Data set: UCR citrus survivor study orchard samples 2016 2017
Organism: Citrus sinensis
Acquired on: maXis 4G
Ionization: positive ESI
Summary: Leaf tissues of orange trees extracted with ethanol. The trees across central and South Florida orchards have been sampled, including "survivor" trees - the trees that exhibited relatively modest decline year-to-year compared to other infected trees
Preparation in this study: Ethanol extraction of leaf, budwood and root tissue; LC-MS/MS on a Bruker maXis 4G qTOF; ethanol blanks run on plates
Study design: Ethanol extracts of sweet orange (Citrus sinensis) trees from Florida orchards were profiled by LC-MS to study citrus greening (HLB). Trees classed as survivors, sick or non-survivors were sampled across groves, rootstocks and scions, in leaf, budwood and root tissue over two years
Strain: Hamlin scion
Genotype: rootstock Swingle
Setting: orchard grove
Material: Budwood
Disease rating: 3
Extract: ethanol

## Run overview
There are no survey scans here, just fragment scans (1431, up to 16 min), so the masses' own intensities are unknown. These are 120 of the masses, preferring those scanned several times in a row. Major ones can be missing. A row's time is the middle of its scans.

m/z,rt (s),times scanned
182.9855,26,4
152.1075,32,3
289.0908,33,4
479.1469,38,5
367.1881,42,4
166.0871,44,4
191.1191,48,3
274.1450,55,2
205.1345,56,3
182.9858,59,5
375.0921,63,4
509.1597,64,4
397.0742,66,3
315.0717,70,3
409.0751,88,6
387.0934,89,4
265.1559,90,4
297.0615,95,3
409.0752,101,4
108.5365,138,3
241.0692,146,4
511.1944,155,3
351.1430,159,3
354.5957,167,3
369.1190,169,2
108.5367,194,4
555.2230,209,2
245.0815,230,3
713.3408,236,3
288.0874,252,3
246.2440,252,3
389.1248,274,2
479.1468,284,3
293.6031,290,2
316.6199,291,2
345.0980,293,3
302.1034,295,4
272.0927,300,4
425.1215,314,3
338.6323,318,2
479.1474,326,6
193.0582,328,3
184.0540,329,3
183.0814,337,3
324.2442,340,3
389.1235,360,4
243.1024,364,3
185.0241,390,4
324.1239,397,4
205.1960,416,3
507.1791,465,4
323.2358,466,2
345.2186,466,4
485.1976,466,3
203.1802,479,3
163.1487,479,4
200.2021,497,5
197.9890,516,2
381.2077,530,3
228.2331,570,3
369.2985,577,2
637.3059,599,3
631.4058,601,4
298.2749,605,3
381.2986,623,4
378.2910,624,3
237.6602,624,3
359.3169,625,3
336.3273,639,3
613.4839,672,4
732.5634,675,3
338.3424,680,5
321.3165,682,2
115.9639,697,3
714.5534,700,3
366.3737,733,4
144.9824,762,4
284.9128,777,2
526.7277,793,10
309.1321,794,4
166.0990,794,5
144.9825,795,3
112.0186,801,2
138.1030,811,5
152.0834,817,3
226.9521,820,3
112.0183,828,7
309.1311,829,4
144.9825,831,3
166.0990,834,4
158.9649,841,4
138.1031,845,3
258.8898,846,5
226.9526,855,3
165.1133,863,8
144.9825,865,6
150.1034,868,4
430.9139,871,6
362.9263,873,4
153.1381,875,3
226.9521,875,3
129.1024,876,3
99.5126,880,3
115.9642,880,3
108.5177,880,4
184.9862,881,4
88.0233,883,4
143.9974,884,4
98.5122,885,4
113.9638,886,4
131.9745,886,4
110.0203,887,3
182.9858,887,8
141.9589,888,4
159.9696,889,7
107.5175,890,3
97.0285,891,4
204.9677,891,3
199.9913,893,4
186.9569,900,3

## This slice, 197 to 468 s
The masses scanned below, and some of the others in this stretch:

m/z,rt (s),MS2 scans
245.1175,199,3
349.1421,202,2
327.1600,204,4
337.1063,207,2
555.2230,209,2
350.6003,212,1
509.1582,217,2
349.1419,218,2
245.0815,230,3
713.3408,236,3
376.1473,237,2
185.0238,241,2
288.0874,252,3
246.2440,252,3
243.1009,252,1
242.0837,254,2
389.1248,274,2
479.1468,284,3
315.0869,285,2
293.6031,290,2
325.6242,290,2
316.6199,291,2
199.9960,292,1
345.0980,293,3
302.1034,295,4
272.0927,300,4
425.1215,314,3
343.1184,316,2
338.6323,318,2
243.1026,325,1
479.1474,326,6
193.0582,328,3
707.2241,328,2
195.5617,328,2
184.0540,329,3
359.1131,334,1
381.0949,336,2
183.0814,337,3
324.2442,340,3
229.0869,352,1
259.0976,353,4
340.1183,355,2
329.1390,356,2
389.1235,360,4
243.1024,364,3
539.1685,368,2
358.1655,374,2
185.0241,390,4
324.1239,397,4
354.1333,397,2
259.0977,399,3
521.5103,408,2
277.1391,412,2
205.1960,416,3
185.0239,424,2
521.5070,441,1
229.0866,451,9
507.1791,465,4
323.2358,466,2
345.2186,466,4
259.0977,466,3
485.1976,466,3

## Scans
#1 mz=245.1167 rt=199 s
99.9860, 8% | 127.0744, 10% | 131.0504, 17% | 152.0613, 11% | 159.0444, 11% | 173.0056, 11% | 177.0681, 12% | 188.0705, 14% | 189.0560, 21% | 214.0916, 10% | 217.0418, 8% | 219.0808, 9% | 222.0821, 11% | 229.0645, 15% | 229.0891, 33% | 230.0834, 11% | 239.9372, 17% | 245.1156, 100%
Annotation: Best ion formula, uncertain: C15H17O3+.

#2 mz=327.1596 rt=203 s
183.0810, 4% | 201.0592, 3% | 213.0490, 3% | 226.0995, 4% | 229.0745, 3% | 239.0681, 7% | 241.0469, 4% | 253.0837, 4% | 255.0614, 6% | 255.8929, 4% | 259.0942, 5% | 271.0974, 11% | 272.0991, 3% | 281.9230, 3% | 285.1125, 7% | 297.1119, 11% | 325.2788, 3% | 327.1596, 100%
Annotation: Ion formula C20H23O4+; adduct and structure open.

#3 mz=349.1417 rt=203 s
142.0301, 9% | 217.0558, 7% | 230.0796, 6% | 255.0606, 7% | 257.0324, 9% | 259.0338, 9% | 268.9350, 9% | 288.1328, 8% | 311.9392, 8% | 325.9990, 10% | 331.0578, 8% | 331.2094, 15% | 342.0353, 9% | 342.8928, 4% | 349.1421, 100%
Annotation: Best ion formula, uncertain: C20H22NaO4+. Another ion of the same compound would help confirm this.

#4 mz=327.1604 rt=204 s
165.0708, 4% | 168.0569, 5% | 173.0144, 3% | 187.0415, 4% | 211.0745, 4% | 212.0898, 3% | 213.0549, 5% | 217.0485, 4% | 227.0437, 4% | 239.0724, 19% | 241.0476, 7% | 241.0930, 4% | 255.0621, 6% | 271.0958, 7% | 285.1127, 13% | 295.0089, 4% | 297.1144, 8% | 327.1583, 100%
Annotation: C20H23O4+; most likely C20H22O4 as [M+H]+. No structure assigned.

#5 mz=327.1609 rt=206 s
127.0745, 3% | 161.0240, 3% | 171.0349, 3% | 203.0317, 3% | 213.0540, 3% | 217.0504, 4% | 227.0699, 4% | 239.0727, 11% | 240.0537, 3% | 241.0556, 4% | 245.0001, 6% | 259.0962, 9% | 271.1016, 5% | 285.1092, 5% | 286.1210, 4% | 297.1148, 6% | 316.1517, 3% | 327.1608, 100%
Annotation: Ion formula C20H23O4+; adduct and structure open. This scan alone may not settle the call.

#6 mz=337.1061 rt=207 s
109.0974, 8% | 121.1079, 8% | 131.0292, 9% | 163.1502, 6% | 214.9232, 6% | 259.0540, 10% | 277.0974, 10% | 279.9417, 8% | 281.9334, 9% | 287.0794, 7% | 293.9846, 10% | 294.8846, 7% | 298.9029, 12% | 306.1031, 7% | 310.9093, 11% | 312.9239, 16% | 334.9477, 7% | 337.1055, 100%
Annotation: Ion formula C18H18NaO5+; adduct and structure open. Another ion of the same compound would help confirm this.

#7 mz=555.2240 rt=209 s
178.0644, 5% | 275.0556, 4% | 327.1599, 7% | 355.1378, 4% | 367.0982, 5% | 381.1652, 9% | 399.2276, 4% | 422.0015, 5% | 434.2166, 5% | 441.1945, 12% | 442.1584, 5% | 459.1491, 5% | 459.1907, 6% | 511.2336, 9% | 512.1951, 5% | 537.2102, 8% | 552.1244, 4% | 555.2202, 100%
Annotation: Best ion formula, uncertain: C28H36NaO10+. This scan alone may not settle the call.
Peak formulas, by exact mass: 555.2202 = C28H36NaO10+ (precursor); 537.2102 = C28H34NaO9+ (loss of H2O); 511.2336 = C27H36NaO8+ (loss of CO2); 399.2276 = C26H32NaO2+ (loss of C2H4O8); 381.1652 = C21H26NaO5+ (loss of C7H10O5); 367.0982 = C15H20NaO9+ (loss of C13H16O); 327.1599 = C20H23O4+; 275.0556 = C14H11O6+

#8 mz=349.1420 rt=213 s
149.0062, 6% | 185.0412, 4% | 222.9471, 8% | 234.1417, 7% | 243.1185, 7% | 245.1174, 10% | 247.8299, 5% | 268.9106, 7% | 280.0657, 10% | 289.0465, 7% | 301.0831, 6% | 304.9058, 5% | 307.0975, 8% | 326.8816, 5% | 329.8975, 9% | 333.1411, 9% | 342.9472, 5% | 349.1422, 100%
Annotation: Ion formula C20H22NaO4+; adduct and structure open. Another ion of the same compound would help confirm this.

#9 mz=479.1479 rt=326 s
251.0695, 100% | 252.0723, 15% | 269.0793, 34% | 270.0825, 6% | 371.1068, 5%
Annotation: Ion formula C28H24NaO6+; adduct and structure open.

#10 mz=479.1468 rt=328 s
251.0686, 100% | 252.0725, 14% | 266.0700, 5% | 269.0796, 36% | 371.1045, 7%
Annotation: Ion formula C28H24NaO6+; adduct and structure open. Class: Coumarins and derivatives.

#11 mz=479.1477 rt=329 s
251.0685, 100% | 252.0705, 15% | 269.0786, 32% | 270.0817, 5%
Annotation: Ion formula C28H24NaO6+; adduct and structure open. Class: Coumarins and derivatives.

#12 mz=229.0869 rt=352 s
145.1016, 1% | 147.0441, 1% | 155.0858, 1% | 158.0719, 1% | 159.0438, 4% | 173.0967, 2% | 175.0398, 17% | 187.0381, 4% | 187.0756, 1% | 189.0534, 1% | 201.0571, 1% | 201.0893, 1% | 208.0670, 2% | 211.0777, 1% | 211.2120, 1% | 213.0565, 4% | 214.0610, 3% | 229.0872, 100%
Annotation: Ion formula C14H13O3+; adduct and structure open.
Peak formulas, by exact mass: 229.0872 = C14H13O3+ (precursor); 201.0893 = C13H13O2+ (loss of CO); 189.0534 = C11H9O3+ (loss of C3H4); 187.0756 = C12H11O2+ (loss of C2H2O); 187.0381 = C11H7O3+ (loss of C3H6); 175.0398 = C10H7O3+ (loss of C4H6); 173.0967 = C12H13O+ (loss of C2O2); 159.0438 = C10H7O2+ (loss of C4H6O); 155.0858 = C12H11+ (loss of C2H2O3); 147.0441 = C9H7O2+ (loss of C5H6O); 145.1016 = C11H13+ (loss of C3O3)

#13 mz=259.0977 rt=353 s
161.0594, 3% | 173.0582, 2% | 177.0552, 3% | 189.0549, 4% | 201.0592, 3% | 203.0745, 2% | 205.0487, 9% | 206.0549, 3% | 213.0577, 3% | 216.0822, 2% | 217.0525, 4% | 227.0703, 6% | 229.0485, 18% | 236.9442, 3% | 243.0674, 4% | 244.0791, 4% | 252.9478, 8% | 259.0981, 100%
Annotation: Ion formula C15H15O4+; adduct and structure open.
Peak formulas, by exact mass: 259.0981 = C15H15O4+ (precursor); 229.0485 = C13H9O4+ (loss of C2H6); 227.0703 = C14H11O3+ (loss of CH4O); 205.0487 = C11H9O4+ (loss of C4H6); 189.0549 = C11H9O3+ (loss of C4H6O); 177.0552 = C10H9O3+ (loss of C5H6O); 173.0582 = C11H9O2+ (loss of C4H6O2); 161.0594 = C10H9O2+ (loss of C5H6O2)
Possible structures for C15H14O4 [M+H]+ (probability): 0.07 5-Methoxyseselin, COc1cc2c(c3oc(=O)ccc13)C=CC(C)(C)O2; 0.05 4-methoxy-8,8-dimethylpyrano[2,3-f]chromen-2-one, COc1cc(=O)oc2c3c(ccc12)OC(C)(C)C=C3; 0.04 Alloxanthoxyletin, COc1cc2oc(=O)ccc2c2c1C=CC(C)(C)O2; 0.04 Xanthoxyletin, COc1c2c(cc3oc(=O)ccc13)OC(C)(C)C=C2; 0.80 other

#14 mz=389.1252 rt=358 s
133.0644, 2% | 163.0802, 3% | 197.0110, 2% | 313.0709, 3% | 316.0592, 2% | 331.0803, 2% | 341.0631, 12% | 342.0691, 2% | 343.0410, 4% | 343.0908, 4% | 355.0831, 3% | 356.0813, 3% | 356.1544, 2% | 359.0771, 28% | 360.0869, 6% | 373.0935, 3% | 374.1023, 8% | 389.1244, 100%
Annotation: 5-Demethylnobiletin, COc1ccc(-c2cc(=O)c3c(O)c(OC)c(OC)c(OC)c3o2)cc1OC or a close isomer (C20H20O8, [M+H]+). Class: Flavonoids.
Peak formulas, by exact mass: 389.1244 = C20H21O8+ (precursor); 373.0935 = C19H17O8+ (loss of CH4); 359.0771 = C18H15O8+ (loss of C2H6); 355.0831 = C19H15O7+; 341.0631 = C18H13O7+; 331.0803 = C17H15O7+ (loss of C3H6O); 313.0709 = C17H13O6+ (loss of C3H8O2); 133.0644 = C9H9O+
Possible structures for C20H20O8 [M+H]+ (probability): 0.40 5-Demethylnobiletin, COc1ccc(-c2cc(=O)c3c(O)c(OC)c(OC)c(OC)c3o2)cc1OC; 0.07 UNII-8YB4C23QVN, COc1ccc(-c2cc(=O)c3c(OC)c(OC)c(O)c(OC)c3o2)cc1OC; 0.53 other

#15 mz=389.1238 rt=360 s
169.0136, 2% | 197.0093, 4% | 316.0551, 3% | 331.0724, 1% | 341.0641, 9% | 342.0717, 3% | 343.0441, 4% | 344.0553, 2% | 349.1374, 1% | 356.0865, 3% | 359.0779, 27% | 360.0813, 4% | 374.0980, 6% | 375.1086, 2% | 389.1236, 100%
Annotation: C20H20O8, [M+H]+: 5-Demethylnobiletin or an isomer (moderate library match). COc1ccc(-c2cc(=O)c3c(O)c(OC)c(OC)c(OC)c3o2)cc1OC.
Peak formulas, by exact mass: 389.1236 = C20H21O8+ (precursor); 359.0779 = C18H15O8+ (loss of C2H6); 341.0641 = C18H13O7+; 197.0093 = C8H5O6+ (loss of C12H16O2); 169.0136 = C7H5O5+

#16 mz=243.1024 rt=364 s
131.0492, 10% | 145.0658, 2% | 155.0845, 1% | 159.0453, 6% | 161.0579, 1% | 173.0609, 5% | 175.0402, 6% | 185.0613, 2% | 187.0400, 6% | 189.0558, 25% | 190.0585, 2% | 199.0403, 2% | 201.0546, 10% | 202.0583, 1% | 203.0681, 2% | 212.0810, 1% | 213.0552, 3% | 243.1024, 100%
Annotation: Ion formula C15H15O3+; adduct and structure open. Class: Coumarins and derivatives.
Peak formulas, by exact mass: 243.1024 = C15H15O3+ (precursor); 213.0552 = C13H9O3+ (loss of C2H6); 201.0546 = C12H9O3+ (loss of C3H6); 199.0403 = C12H7O3+ (loss of C3H8); 189.0558 = C11H9O3+ (loss of C4H6); 187.0400 = C11H7O3+ (loss of C4H8); 175.0402 = C10H7O3+ (loss of C5H8); 173.0609 = C11H9O2+ (loss of C4H6O); 155.0845 = C12H11+ (loss of C3H4O3); 145.0658 = C10H9O+ (loss of C5H6O2); 131.0492 = C9H7O+ (loss of C6H8O2)

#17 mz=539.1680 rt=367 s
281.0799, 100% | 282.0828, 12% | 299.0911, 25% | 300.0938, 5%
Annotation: Ion formula C30H28NaO8+; adduct and structure open.

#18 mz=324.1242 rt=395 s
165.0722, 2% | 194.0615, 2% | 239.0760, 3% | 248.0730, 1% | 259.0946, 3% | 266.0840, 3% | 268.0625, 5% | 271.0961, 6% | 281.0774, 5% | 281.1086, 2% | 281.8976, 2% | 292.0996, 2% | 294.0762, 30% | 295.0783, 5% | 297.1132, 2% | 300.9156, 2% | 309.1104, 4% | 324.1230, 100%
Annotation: Ion formula C19H18NO4+; adduct and structure open.
Peak formulas, by exact mass: 324.1230 = C19H18NO4+ (precursor); 297.1132 = C18H17O4+ (loss of HCN); 294.0762 = C17H12NO4+ (loss of C2H6); 271.0961 = C16H15O4+ (loss of C3H3N); 259.0946 = C15H15O4+ (loss of C4H3N)

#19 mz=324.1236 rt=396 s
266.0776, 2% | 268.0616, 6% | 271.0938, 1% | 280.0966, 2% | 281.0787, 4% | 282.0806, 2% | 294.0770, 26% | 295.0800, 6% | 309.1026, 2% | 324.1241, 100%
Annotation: Ion formula C19H18NO4+; adduct and structure open. Class: Quinolines and derivatives.
Peak formulas, by exact mass: 324.1241 = C19H18NO4+ (precursor); 294.0770 = C17H12NO4+ (loss of C2H6); 281.0787 = C17H13O4+ (loss of C2H5N); 280.0966 = C17H14NO3+ (loss of C2H4O); 271.0938 = C16H15O4+ (loss of C3H3N); 268.0616 = C15H10NO4+ (loss of C4H8)

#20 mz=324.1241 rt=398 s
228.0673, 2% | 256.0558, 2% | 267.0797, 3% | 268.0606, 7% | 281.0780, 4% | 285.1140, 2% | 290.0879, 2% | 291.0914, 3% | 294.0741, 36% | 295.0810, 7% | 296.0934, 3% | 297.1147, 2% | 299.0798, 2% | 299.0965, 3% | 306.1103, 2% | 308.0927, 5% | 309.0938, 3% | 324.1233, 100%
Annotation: Ion formula C19H18NO4+; adduct and structure open.
Peak formulas, by exact mass: 324.1233 = C19H18NO4+ (precursor); 308.0927 = C18H14NO4+ (loss of CH4); 306.1103 = C19H16NO3+ (loss of H2O); 296.0934 = C17H14NO4+ (loss of C2H4); 294.0741 = C17H12NO4+ (loss of C2H6); 285.1140 = C17H17O4+ (loss of C2HN); 281.0780 = C17H13O4+ (loss of C2H5N); 268.0606 = C15H10NO4+ (loss of C4H8)

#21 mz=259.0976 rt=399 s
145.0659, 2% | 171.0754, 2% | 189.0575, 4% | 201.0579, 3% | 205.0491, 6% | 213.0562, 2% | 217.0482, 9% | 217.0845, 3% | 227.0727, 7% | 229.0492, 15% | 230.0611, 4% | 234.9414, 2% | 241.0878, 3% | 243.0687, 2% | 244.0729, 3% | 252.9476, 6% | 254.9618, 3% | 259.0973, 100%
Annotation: Ion formula C15H15O4+; adduct and structure open.
Peak formulas, by exact mass: 259.0973 = C15H15O4+ (precursor); 241.0878 = C15H13O3+ (loss of H2O); 229.0492 = C13H9O4+ (loss of C2H6); 217.0845 = C13H13O3+ (loss of C2H2O); 217.0482 = C12H9O4+ (loss of C3H6); 213.0562 = C13H9O3+ (loss of C2H6O); 205.0491 = C11H9O4+ (loss of C4H6); 145.0659 = C10H9O+ (loss of C5H6O3)
Possible structures for C15H14O4 [M+H]+ (probability): 0.06 5-Methoxyseselin, COc1cc2c(c3oc(=O)ccc13)C=CC(C)(C)O2; 0.04 Alloxanthoxyletin, COc1cc2oc(=O)ccc2c2c1C=CC(C)(C)O2; 0.90 other

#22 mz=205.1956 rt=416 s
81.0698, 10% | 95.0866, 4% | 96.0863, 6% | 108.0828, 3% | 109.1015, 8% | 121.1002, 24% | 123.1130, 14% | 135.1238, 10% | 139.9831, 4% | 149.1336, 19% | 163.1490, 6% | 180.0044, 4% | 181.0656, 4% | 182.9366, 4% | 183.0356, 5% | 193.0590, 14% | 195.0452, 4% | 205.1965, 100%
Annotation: Ion formula C15H25+; adduct and structure open.
Peak formulas, by exact mass: 205.1965 = C15H25+ (precursor); 163.1490 = C12H19+ (loss of C3H6); 149.1336 = C11H17+ (loss of C4H8); 121.1002 = C9H13+ (loss of C6H12); 109.1015 = C8H13+ (loss of C7H12); 95.0866 = C7H11+ (loss of C8H14); 81.0698 = C6H9+ (loss of C9H16)

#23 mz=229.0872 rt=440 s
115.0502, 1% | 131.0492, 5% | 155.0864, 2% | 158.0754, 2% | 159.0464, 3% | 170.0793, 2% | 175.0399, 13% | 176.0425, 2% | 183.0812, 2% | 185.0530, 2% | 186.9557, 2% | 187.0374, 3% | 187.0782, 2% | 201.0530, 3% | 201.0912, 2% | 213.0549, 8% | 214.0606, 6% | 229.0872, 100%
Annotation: C14H13O3+; most likely C14H12O3 as [M+H]+. No structure assigned.
Peak formulas, by exact mass: 229.0872 = C14H13O3+ (precursor); 213.0549 = C13H9O3+ (loss of CH4); 201.0912 = C13H13O2+ (loss of CO); 201.0530 = C12H9O3+ (loss of C2H4); 187.0374 = C11H7O3+ (loss of C3H6); 183.0812 = C13H11O+ (loss of CH2O2); 175.0399 = C10H7O3+ (loss of C4H6); 155.0864 = C12H11+ (loss of C2H2O3); 131.0492 = C9H7O+ (loss of C5H6O2)
Possible structures for C14H12O3 [M+H]+ (probability): 0.18 Seselin, CC1(C)C=Cc2c(ccc3ccc(=O)oc23)O1; 0.11 Xanthyletin, CC1(C)C=Cc2cc3ccc(=O)oc3cc2O1; 0.71 other

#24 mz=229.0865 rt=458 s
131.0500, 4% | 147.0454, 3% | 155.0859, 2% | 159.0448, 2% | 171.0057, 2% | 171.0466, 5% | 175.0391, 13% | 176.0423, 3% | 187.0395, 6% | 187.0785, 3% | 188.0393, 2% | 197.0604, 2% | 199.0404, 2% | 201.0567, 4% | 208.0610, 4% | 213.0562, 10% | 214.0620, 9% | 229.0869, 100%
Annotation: C14H13O3+; most likely C14H12O3 as [M+H]+. No structure assigned.
Peak formulas, by exact mass: 229.0869 = C14H13O3+ (precursor); 213.0562 = C13H9O3+ (loss of CH4); 199.0404 = C12H7O3+ (loss of C2H6); 197.0604 = C13H9O2+ (loss of CH4O); 187.0395 = C11H7O3+ (loss of C3H6); 175.0391 = C10H7O3+ (loss of C4H6); 159.0448 = C10H7O2+ (loss of C4H6O); 155.0859 = C12H11+ (loss of C2H2O3); 131.0500 = C9H7O+ (loss of C5H6O2)
Possible structures for C14H12O3 [M+H]+ (probability): 0.18 Seselin, CC1(C)C=Cc2c(ccc3ccc(=O)oc23)O1; 0.11 Xanthyletin, CC1(C)C=Cc2cc3ccc(=O)oc3cc2O1; 0.71 other

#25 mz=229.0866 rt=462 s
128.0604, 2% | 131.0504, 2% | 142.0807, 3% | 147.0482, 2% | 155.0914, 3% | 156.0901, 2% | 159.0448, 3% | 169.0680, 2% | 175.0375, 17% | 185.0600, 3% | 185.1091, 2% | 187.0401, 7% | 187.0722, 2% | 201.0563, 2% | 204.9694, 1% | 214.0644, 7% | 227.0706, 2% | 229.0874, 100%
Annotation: Ion formula C14H13O3+; adduct and structure open.
Peak formulas, by exact mass: 229.0874 = C14H13O3+ (precursor); 187.0401 = C11H7O3+ (loss of C3H6); 185.0600 = C12H9O2+ (loss of C2H4O); 175.0375 = C10H7O3+ (loss of C4H6); 159.0448 = C10H7O2+ (loss of C4H6O); 131.0504 = C9H7O+ (loss of C5H6O2)

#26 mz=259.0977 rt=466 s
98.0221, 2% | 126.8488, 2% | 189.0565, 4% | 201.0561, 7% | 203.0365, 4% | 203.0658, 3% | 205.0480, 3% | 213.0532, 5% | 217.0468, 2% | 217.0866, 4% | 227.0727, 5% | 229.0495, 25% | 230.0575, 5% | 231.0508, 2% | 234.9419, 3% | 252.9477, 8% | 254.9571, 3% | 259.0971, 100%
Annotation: Ion formula C15H15O4+; adduct and structure open. May be an in-source fragment.
Peak formulas, by exact mass: 259.0971 = C15H15O4+ (precursor); 229.0495 = C13H9O4+ (loss of C2H6); 217.0866 = C13H13O3+ (loss of C2H2O); 213.0532 = C13H9O3+ (loss of C2H6O); 205.0480 = C11H9O4+ (loss of C4H6); 201.0561 = C12H9O3+ (loss of C3H6O)

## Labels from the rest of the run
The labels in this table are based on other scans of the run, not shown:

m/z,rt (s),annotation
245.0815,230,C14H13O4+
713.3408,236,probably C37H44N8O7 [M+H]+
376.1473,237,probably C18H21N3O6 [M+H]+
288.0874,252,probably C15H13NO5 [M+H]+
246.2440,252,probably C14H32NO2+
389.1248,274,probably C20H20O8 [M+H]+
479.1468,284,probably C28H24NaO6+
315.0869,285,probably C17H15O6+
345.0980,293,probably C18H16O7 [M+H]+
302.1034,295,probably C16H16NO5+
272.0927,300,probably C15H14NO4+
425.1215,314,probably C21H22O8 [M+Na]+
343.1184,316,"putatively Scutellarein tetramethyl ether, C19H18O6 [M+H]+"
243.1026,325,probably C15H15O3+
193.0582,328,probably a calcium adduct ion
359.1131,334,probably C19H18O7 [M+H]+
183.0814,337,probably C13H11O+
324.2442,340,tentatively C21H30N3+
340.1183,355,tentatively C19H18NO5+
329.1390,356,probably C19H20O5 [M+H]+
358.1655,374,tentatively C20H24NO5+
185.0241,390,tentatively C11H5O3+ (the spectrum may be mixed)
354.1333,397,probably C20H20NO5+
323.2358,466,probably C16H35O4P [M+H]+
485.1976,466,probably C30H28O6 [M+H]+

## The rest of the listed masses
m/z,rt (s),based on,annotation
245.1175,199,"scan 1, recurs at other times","tentatively C15H17O3+ (perhaps background, or a peak's tail)"
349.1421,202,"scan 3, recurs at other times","tentatively C20H22NaO4+ (perhaps background, or a peak's tail)"
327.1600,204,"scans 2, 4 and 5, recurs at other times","probably C20H22O4 [M+H]+ (perhaps background, or a peak's tail)"
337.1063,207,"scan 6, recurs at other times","probably C18H18NaO5+ (perhaps background, or a peak's tail)"
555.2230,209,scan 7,tentatively C28H36NaO10+
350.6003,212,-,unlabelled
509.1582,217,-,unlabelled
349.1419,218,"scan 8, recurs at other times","probably C20H22NaO4+ (perhaps background, or a peak's tail)"
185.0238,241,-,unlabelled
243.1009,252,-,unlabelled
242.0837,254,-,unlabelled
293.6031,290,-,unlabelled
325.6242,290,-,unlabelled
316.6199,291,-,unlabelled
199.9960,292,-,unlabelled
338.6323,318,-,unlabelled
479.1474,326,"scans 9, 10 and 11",C28H24NaO6+
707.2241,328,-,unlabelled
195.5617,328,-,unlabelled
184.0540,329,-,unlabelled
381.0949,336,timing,probably [M+Na]+ of the molecule that gives 359.1131 (C19H18O7)
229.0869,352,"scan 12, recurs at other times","C14H13O3+ (perhaps background, or a peak's tail)"
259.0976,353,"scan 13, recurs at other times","C15H15O4+ (perhaps background, or a peak's tail)"
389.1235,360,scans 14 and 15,"5-Demethylnobiletin or an isomer, C20H20O8 [M+H]+"
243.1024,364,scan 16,C15H15O3+
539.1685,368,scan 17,C30H28NaO8+
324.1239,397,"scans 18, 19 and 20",C19H18NO4+
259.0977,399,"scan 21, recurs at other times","C15H15O4+ (perhaps background, or a peak's tail)"
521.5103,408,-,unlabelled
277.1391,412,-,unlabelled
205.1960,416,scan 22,C15H25+
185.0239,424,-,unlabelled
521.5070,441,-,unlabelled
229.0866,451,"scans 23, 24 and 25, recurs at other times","probably C14H12O3 [M+H]+ (perhaps background, or a peak's tail)"
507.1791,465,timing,probably [M+Na]+ of the molecule that gives 485.1976 (C30H28O6)
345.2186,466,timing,probably [M+Na]+ of the molecule that gives 323.2358 (C16H35O4P)
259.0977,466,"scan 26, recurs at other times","C15H15O4+ (perhaps background, or a peak's tail)"

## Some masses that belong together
- At 334 s, 2 masses probably come from one molecule, C19H18O7: 359.1131 [M+H]+ and 381.0949 [M+Na]+.
- At 466 s, 2 masses probably come from one molecule, C16H35O4P: 323.2358 [M+H]+ and 345.2186 [M+Na]+.
- At 466 s, 2 masses probably come from one molecule, C30H28O6: 485.1976 [M+H]+ and 507.1791 [M+Na]+.